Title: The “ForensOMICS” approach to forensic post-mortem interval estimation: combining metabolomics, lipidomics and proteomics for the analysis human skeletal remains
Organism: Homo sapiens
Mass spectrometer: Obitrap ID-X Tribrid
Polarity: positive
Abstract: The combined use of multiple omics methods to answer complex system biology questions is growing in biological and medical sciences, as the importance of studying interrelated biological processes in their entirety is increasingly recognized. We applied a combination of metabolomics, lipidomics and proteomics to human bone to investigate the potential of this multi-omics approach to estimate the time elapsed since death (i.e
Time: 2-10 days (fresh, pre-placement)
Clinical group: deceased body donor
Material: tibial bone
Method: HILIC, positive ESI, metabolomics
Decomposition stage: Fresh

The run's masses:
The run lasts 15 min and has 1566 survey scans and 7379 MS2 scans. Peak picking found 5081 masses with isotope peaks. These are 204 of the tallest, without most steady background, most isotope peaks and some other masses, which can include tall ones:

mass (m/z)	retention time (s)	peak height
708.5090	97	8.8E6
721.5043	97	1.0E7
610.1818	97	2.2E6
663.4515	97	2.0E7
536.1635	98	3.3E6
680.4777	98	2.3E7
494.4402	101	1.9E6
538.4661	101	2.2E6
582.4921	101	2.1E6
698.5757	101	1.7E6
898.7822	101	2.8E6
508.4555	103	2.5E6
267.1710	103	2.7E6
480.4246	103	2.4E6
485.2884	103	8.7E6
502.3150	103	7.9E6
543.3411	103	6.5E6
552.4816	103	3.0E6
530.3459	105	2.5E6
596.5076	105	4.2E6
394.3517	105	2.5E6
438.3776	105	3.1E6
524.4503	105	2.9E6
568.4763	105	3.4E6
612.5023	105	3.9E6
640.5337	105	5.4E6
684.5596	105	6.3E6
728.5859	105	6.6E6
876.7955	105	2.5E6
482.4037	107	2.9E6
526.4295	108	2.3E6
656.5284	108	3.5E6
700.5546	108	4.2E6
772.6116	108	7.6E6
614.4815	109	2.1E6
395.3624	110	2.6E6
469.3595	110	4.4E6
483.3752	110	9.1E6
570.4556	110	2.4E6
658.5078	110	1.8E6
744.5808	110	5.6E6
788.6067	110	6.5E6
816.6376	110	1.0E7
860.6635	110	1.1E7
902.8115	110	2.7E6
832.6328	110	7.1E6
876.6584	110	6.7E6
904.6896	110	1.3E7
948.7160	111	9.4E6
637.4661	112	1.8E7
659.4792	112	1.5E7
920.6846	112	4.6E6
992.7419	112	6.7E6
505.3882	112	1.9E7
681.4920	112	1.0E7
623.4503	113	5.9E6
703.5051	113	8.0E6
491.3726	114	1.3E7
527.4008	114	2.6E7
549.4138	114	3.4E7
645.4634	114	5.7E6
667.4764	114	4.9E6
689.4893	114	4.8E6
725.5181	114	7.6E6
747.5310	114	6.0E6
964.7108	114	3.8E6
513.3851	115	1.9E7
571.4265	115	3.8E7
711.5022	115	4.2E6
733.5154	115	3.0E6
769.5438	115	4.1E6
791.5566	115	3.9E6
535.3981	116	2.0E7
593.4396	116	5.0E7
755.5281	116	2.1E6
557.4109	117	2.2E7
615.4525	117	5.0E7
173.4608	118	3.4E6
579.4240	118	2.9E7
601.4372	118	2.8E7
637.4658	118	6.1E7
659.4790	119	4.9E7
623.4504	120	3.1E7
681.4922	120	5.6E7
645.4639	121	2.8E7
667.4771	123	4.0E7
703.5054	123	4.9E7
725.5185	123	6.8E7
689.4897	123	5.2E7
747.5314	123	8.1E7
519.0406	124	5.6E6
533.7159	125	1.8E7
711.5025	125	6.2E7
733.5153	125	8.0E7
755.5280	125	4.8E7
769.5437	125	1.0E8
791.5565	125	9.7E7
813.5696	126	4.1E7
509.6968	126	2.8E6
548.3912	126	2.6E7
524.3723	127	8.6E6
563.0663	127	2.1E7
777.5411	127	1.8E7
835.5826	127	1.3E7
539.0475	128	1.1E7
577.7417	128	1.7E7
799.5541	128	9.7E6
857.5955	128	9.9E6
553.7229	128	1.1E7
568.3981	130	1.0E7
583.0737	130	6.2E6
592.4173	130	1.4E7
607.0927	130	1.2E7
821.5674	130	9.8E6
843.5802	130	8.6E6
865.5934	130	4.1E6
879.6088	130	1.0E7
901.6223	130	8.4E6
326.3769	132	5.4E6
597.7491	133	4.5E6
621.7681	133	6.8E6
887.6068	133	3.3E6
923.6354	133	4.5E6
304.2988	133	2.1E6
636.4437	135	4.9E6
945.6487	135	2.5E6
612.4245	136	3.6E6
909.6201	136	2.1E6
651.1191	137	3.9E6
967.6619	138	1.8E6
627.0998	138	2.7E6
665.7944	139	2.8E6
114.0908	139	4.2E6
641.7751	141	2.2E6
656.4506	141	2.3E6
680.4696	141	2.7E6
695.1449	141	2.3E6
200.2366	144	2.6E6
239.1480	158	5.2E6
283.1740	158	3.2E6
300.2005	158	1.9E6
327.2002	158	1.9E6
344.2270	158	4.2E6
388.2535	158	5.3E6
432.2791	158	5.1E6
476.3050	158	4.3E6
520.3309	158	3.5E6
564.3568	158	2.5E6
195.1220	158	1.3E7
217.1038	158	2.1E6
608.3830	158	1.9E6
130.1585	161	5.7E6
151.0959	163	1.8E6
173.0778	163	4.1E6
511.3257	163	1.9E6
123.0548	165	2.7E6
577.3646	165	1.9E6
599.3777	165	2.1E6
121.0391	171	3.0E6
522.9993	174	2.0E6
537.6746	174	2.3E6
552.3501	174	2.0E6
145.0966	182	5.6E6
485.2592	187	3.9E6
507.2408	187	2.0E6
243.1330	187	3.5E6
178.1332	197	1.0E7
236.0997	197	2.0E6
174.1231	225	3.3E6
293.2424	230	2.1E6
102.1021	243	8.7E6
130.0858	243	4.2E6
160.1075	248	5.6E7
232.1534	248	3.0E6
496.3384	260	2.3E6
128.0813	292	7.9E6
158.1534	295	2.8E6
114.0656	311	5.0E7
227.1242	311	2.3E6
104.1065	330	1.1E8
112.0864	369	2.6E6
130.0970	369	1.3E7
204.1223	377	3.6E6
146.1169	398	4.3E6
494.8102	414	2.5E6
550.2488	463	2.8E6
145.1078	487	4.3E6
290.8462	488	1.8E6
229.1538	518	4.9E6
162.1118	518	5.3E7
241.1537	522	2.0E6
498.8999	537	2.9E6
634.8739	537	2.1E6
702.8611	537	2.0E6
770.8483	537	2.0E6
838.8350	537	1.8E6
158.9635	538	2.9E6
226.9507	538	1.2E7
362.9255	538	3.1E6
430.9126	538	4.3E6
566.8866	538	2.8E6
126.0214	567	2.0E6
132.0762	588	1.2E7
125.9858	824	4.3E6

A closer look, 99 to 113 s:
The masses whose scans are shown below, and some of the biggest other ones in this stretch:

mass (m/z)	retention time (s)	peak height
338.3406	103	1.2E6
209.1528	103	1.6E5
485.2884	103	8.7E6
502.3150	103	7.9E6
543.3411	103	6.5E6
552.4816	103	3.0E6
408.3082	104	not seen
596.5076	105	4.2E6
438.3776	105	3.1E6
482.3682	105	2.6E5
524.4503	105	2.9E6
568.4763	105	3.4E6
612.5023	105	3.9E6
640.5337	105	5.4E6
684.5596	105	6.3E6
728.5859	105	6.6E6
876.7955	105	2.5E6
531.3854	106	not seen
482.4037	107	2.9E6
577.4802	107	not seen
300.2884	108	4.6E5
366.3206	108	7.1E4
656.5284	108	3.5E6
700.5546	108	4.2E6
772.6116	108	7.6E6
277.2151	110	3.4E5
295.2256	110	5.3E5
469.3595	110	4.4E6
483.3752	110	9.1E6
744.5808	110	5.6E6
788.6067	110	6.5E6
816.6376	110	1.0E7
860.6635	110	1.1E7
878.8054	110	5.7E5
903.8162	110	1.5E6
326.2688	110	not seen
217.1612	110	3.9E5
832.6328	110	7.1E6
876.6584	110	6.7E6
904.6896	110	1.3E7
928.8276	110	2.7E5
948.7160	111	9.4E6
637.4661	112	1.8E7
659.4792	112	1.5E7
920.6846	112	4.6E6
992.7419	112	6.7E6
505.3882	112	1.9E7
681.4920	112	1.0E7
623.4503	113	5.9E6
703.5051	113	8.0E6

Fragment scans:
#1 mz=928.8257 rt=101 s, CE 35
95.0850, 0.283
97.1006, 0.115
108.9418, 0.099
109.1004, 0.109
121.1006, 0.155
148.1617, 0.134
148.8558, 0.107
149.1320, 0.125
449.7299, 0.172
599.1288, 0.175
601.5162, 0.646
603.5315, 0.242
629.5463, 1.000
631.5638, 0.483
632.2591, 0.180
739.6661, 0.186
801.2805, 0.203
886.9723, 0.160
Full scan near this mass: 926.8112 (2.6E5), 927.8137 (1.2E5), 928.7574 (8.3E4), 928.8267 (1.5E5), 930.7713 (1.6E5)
Lipid: TG 56:4 (C59H106O6, [M+NH4]+). Sum composition; the individual chains are not resolved.
Fragment ions: 95.0850 = C7H11+ | 97.1006 = C7H13+ | 109.1004 = C8H13+ | 121.1006 = C9H13+ | 149.1320 = C11H17+ | 601.5162 = C39H69O4+ | 603.5315 = C39H71O4+ | 629.5463 = C41H73O4+ | 631.5638 = C41H75O4+

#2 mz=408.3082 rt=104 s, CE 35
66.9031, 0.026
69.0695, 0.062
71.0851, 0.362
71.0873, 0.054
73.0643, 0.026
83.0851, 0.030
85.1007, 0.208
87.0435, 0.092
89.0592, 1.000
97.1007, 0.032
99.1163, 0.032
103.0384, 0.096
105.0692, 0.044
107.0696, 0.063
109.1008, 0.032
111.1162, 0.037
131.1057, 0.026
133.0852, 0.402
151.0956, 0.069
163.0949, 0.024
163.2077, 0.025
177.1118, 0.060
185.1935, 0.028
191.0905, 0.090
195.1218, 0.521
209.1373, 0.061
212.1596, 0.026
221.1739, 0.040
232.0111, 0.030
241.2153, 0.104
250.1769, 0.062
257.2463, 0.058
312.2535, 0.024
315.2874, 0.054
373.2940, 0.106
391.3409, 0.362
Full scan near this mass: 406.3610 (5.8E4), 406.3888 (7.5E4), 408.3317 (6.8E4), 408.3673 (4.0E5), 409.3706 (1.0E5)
Ion C22H43NNaO4+; neutral C22H43NO4, RDBE 2; structure open.
Fragment ions: 69.0695 = C5H9+ | 71.0851 = C5H11+ | 85.1007 = C6H13+ | 87.0435 = C4H7O2+ | 103.0384 = C4H7O3+ | 105.0692 = C8H9+ | 107.0696 = C4H11O3+ | 151.0956 = C6H15O4+ | 241.2153 = C15H29O2+ | 250.1769 = C13H25NNaO2+ | 257.2463 = C16H33O2+ | 315.2874 = C19H39O3+ (C3H4NNaO lost)

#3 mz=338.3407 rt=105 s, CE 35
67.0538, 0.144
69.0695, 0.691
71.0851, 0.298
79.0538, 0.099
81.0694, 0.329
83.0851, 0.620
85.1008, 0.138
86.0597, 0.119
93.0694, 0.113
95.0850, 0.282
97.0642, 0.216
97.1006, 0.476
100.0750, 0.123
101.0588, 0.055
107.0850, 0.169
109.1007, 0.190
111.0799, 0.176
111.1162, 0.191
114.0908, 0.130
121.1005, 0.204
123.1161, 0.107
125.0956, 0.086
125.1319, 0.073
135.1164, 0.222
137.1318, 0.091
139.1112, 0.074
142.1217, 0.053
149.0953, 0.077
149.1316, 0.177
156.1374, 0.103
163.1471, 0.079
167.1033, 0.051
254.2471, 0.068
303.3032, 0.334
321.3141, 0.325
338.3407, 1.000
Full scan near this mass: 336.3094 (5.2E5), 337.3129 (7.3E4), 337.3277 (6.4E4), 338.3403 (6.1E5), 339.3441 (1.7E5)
[M+H]+ of FA 22:1 amide, C22H43NO; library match, given at the level the spectrum supports. Double-bond position and branching are not determined. Compound class: fatty acid amide.
Fragment ions: 67.0538 = C5H7+ | 69.0695 = C5H9+ | 71.0851 = C5H11+ | 79.0538 = C6H7+ | 81.0694 = C6H9+ | 83.0851 = C6H11+ | 85.1008 = C6H13+ | 86.0597 = C4H8NO+ | 93.0694 = C7H9+ | 95.0850 = C7H11+ | 97.0642 = C6H9O+ | 97.1006 = C7H13+ | 100.0750 = C5H10NO+ | 107.0850 = C8H11+ | 109.1007 = C8H13+ | 111.0799 = C7H11O+ | 111.1162 = C8H15+ | 114.0908 = C6H12NO+ | 121.1005 = C9H13+ | 123.1161 = C9H15+ | 125.0956 = C8H13O+ | 125.1319 = C9H17+ | 135.1164 = C10H15+ | 137.1318 = C10H17+ | 139.1112 = C9H15O+ | 142.1217 = C8H16NO+ | 149.1316 = C11H17+ | 156.1374 = C9H18NO+ | 163.1471 = C12H19+ | 254.2471 = C16H32NO+ (C6H12 lost) | 303.3032 = C22H39+ (H2O + NH3 lost) | 321.3141 = C22H41O+ (NH3 lost) | 338.3407 = C22H44NO+ precursor

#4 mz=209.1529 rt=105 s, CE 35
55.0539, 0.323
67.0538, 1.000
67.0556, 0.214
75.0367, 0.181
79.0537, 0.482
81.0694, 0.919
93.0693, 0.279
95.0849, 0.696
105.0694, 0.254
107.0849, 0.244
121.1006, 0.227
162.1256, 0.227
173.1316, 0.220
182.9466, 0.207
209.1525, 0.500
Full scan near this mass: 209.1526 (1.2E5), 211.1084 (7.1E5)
Ion formula C13H21O2+; adduct and structure open.
Fragment ions: 55.0539 = C4H7+ | 67.0538 = C5H7+ | 79.0537 = C6H7+ | 81.0694 = C6H9+ | 93.0693 = C7H9+ | 95.0849 = C7H11+ | 105.0694 = C8H9+ | 107.0849 = C8H11+ | 121.1006 = C9H13+ (C4H8O2 lost) | 173.1316 = C13H17+ (2 H2O lost) | 209.1525 = C13H21O2+ precursor

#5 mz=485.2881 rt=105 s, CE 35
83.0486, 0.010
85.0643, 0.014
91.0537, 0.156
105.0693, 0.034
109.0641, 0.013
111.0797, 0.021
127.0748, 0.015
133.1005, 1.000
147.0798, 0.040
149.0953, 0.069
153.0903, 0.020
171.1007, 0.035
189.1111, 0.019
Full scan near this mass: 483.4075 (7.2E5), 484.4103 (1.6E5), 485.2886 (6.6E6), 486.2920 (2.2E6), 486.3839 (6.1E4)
Level 3: C29H40O6 | [M+H]+ | CCCc1ccc(C2OC(C(O)CO)C3OC(c4ccc(CCC)cc4)OC(CCC)C3O2)cc1 or isomer. (Benzene and substituted derivatives).
Fragment ions: 91.0537 = C7H7+ | 105.0693 = C8H9+ | 111.0797 = C7H11O+ | 133.1005 = C10H13+ | 147.0798 = C10H11O+ | 149.0953 = C10H13O+ | 153.0903 = C9H13O2+

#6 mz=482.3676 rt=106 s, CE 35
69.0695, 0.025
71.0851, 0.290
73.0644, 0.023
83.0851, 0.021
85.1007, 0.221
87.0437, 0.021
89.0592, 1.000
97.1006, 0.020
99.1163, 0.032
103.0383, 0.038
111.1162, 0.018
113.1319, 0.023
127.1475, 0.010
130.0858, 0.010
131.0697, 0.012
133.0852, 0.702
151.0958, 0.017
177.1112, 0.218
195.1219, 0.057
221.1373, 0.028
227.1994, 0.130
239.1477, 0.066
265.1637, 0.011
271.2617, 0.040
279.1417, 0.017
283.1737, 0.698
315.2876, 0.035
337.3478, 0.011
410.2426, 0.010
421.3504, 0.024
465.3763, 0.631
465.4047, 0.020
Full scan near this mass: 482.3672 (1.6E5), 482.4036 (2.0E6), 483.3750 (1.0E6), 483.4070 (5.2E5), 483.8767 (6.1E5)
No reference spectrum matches. No confident formula. The spectrum may be mixed.

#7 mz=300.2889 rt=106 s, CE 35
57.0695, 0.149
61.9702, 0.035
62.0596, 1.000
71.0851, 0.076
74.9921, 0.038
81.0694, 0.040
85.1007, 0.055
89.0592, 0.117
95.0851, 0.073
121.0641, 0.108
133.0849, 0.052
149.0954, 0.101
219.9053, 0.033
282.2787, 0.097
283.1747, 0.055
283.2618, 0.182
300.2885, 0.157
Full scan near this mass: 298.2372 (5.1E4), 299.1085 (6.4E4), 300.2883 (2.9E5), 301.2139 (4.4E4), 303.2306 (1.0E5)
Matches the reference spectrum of Palmitoylethanolamide. Formula C18H37NO2, ion [M+H]+, structure CCCCCCCCCCCCCCCC(=O)NCCO. Shorthand NAE 16:0. Chain isomers are possible. Belongs to Carboximidic acids and derivatives.
Fragment ions: 57.0695 = C4H9+ | 62.0596 = C2H8NO+ | 71.0851 = C5H11+ | 81.0694 = C6H9+ | 85.1007 = C6H13+ | 95.0851 = C7H11+ | 282.2787 = C18H36NO+ (H2O lost) | 283.2618 = C18H35O2+ (NH3 lost) | 300.2885 = C18H38NO2+ precursor

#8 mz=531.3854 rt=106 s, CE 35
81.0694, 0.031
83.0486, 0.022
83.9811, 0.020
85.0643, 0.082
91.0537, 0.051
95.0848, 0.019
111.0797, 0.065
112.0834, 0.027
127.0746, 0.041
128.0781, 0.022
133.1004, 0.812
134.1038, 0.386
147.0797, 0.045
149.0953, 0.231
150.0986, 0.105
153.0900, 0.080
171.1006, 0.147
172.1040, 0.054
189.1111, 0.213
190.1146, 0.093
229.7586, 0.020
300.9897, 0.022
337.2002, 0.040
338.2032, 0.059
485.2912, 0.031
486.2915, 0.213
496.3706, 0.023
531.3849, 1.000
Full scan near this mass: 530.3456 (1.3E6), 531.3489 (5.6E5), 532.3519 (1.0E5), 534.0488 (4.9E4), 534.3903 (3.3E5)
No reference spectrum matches. No confident formula.

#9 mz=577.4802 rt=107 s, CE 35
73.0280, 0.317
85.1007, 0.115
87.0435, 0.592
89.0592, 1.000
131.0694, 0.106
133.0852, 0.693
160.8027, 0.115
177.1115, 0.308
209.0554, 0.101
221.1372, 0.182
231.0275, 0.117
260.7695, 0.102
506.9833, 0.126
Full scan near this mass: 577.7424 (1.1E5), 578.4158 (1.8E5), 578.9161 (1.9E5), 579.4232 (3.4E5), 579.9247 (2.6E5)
Tentative composition C36H65O5+. This scan alone may not settle the call.
Fragment ions: 73.0280 = C3H5O2+ | 85.1007 = C6H13+ | 87.0435 = C4H7O2+ | 131.0694 = C6H11O3+

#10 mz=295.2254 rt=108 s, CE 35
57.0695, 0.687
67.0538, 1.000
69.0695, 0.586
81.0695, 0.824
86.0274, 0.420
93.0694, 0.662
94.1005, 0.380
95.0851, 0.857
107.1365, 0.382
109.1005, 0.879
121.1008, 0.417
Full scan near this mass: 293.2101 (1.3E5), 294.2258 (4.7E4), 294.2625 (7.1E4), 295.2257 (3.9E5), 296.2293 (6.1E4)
Ion formula C18H31O3+; adduct and structure open.
Fragment ions: 57.0695 = C4H9+ | 67.0538 = C5H7+ | 69.0695 = C5H9+ | 81.0695 = C6H9+ | 93.0694 = C7H9+ | 95.0851 = C7H11+ | 109.1005 = C8H13+ | 121.1008 = C9H13+

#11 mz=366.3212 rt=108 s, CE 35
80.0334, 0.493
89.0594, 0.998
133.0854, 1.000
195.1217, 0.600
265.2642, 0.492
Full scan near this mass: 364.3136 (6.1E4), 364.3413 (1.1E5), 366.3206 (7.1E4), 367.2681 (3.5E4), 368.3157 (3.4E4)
Tentative composition C19H44NO5+. This scan alone may not settle the call.
Fragment ions: 195.1217 = C8H19O5+

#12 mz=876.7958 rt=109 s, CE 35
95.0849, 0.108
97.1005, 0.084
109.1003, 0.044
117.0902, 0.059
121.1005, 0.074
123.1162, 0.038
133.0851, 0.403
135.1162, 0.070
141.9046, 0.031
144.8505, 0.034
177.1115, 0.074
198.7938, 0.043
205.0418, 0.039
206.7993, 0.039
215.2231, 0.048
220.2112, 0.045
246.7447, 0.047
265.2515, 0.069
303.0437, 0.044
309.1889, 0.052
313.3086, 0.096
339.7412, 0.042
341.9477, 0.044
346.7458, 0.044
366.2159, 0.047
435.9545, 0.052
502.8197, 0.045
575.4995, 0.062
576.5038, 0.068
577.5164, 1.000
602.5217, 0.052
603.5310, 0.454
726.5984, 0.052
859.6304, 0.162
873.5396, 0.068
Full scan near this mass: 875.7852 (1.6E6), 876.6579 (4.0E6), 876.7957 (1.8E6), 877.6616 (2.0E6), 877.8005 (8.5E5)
C55H106NO6+; most likely C55H102O6 as [M+NH4]+. No structure assigned. Class: Glycerolipids. The spectrum may be mixed.
Fragment ions: 95.0849 = C7H11+ | 97.1005 = C7H13+ | 109.1003 = C8H13+ | 117.0902 = C6H13O2+ | 121.1005 = C9H13+ | 135.1162 = C10H15+ | 265.2515 = C18H33O+ | 313.3086 = C20H41O2+ | 575.4995 = C37H67O4+ | 577.5164 = C37H69O4+ | 603.5310 = C39H71O4+

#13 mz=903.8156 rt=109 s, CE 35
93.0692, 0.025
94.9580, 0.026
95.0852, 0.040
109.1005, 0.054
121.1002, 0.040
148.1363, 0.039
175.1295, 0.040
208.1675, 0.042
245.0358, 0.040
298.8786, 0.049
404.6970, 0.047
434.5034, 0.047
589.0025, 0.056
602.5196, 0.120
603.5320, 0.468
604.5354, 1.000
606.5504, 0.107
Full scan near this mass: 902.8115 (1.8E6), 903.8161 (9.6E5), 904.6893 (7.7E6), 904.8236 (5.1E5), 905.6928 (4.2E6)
Ion formula C57H108NO6+; adduct and structure open. The selected precursor is its M+1 isotope peak.

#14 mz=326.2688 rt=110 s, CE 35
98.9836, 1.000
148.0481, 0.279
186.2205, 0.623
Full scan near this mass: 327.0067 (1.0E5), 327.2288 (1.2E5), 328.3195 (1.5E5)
Ion formula C19H36NO3+; adduct and structure open. This scan alone may not settle the call.

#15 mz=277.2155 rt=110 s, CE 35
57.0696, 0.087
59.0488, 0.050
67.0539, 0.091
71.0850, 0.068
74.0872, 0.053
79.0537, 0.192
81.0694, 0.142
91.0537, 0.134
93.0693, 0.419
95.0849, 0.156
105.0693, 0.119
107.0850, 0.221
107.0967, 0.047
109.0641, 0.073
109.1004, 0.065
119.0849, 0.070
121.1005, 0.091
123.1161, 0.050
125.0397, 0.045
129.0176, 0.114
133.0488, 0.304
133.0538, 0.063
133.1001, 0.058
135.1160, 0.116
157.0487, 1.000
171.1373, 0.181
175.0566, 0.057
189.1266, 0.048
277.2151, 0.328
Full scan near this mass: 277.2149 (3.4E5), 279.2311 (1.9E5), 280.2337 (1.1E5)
Ion formula C18H29O2+; adduct and structure open. May be an in-source fragment.
Fragment ions: 57.0696 = C4H9+ | 59.0488 = C3H7O+ | 67.0539 = C5H7+ | 71.0850 = C5H11+ | 79.0537 = C6H7+ | 81.0694 = C6H9+ | 91.0537 = C7H7+ | 93.0693 = C7H9+ | 95.0849 = C7H11+ | 105.0693 = C8H9+ | 107.0850 = C8H11+ | 109.0641 = C7H9O+ | 109.1004 = C8H13+ | 119.0849 = C9H11+ | 121.1005 = C9H13+ | 123.1161 = C9H15+ | 133.1001 = C10H13+ | 135.1160 = C10H15+ | 171.1373 = C10H19O2+ | 189.1266 = C13H17O+ (C5H12O lost) | 277.2151 = C18H29O2+ precursor

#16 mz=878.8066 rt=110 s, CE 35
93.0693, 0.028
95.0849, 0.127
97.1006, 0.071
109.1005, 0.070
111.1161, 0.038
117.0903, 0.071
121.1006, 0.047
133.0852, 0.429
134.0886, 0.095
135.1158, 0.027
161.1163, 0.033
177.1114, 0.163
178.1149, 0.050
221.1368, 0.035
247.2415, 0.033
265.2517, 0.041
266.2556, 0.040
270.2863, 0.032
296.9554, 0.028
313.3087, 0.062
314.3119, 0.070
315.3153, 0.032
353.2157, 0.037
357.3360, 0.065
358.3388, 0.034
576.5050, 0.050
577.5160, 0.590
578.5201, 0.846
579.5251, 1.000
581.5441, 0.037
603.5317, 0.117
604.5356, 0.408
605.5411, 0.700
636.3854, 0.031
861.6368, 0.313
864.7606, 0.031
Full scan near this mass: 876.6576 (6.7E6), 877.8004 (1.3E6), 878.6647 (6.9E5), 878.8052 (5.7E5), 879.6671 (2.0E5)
Tentative composition C55H106NO6+. The selected precursor is its M+2 isotope peak. The spectrum may be mixed.

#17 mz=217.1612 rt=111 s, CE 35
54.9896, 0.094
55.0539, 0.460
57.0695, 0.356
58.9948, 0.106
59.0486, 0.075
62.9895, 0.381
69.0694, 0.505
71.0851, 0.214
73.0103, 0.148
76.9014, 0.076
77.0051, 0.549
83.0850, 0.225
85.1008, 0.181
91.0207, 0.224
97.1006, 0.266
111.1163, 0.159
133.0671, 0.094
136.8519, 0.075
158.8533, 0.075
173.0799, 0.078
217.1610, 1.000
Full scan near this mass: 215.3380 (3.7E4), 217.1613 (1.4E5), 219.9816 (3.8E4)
C12H25OS+; most likely C12H24OS as [M+H]+. No structure assigned.
Structure candidates for C12H24OS [M+H]+, most likely first: CCCCCCCCCCCC=S=O (in silico): 0.10 | none of these: 0.90
Fragment ions: 55.0539 = C4H7+ | 57.0695 = C4H9+ | 58.9948 = C2H3S+ | 59.0486 = C3H7O+ | 62.9895 = CH3OS+ | 69.0694 = C5H9+ | 71.0851 = C5H11+ | 73.0103 = C3H5S+ | 77.0051 = C2H5OS+ | 83.0850 = C6H11+ | 85.1008 = C6H13+ | 91.0207 = C3H7OS+ | 97.1006 = C7H13+ | 111.1163 = C8H15+ | 133.0671 = C6H13OS+ (C6H12 lost) | 217.1610 = C12H25OS+ precursor

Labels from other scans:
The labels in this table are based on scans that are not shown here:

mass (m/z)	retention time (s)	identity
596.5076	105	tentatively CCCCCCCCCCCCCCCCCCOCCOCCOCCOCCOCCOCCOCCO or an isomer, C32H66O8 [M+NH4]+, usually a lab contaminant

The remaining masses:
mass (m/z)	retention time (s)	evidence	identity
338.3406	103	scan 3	putatively FA 22:1 amide, C22H43NO [M+H]+, usually a lab contaminant
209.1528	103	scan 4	C13H21O2+
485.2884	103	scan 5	tentatively CCCc1ccc(C2OC(C(O)CO)C3OC(c4ccc(CCC)cc4)OC(CCC)C3O2)cc1 or an isomer, C29H40O6 [M+H]+
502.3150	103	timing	probably [M+NH4]+ of the molecule that gives 485.2884 (C29H40O6)
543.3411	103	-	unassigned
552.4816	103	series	likely a PEG-type polymer or detergent, in a series 44.026 Da apart in neutral mass
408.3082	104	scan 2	C22H43NNaO4+ (not in the survey scan, so doubtful)
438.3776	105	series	likely a PEG-type polymer or detergent, in a series 44.026 Da apart in neutral mass
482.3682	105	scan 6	unassigned
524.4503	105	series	likely a PEG-type polymer or detergent, in a series 44.026 Da apart in neutral mass
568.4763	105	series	likely a PEG-type polymer or detergent, in a series 44.026 Da apart in neutral mass
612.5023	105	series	likely a PEG-type polymer or detergent, in a series 44.026 Da apart in neutral mass
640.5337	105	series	likely a PEG-type polymer or detergent, in a series 44.026 Da apart in neutral mass
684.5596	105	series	likely a PEG-type polymer or detergent, in a series 44.026 Da apart in neutral mass
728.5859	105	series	likely a PEG-type polymer or detergent, in a series 44.026 Da apart in neutral mass
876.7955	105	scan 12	probably C55H102O6 [M+NH4]+ (the spectrum may be mixed)
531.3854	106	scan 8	unassigned
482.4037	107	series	likely a PEG-type polymer or detergent, in a series 44.026 Da apart in neutral mass
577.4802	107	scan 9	tentatively C36H65O5+ (not in the survey scan, so doubtful)
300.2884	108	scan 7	putatively Palmitoylethanolamide or an isomer, C18H37NO2 [M+H]+
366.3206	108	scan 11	tentatively C19H44NO5+
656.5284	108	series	likely a PEG-type polymer or detergent, in a series 44.026 Da apart in neutral mass
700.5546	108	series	likely a PEG-type polymer or detergent, in a series 44.026 Da apart in neutral mass
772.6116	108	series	likely a PEG-type polymer or detergent, in a series 44.026 Da apart in neutral mass
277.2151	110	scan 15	C18H29O2+
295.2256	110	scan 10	C18H31O3+
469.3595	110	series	likely a PEG-type polymer or detergent, in a series 44.026 Da apart in neutral mass
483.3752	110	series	likely a PEG-type polymer or detergent, in a series 44.026 Da apart in neutral mass
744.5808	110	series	likely a PEG-type polymer or detergent, in a series 44.026 Da apart in neutral mass
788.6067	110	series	likely a PEG-type polymer or detergent, in a series 44.026 Da apart in neutral mass
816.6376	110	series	likely a PEG-type polymer or detergent, in a series 44.026 Da apart in neutral mass
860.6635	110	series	likely a PEG-type polymer or detergent, in a series 44.026 Da apart in neutral mass
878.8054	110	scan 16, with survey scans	probably an isotope peak of 876.7955
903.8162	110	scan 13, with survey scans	probably an isotope peak of 902.8115
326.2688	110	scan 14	probably C19H36NO3+ (not in the survey scan, so doubtful)
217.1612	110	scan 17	probably C12H24OS [M+H]+
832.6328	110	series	likely a PEG-type polymer or detergent, in a series 44.026 Da apart in neutral mass
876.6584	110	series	likely a PEG-type polymer or detergent, in a series 44.026 Da apart in neutral mass
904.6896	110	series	likely a PEG-type polymer or detergent, in a series 44.026 Da apart in neutral mass
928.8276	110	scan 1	TG 56:4, C59H106O6 [M+NH4]+
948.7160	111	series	likely a PEG-type polymer or detergent, in a series 44.026 Da apart in neutral mass
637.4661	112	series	likely a PEG-type polymer or detergent, in a series 44.026 Da apart in neutral mass
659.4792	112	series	likely a PEG-type polymer or detergent, in a series 44.026 Da apart in neutral mass
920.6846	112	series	likely a PEG-type polymer or detergent, in a series 44.026 Da apart in neutral mass
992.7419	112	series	likely a PEG-type polymer or detergent, in a series 44.026 Da apart in neutral mass
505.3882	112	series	likely a PEG-type polymer or detergent, in a series 44.026 Da apart in neutral mass
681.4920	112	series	likely a PEG-type polymer or detergent, in a series 44.026 Da apart in neutral mass
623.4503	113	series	likely a PEG-type polymer or detergent, in a series 44.026 Da apart in neutral mass
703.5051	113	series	likely a PEG-type polymer or detergent, in a series 44.026 Da apart in neutral mass

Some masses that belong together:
- At 103 s, 2 masses probably come from one molecule, tentatively CCCc1ccc(C2OC(C(O)CO)C3OC(c4ccc(CCC)cc4)OC(CCC)C3O2)cc1 or an isomer (C29H40O6): 485.2884 [M+H]+ and 502.3150 [M+NH4]+.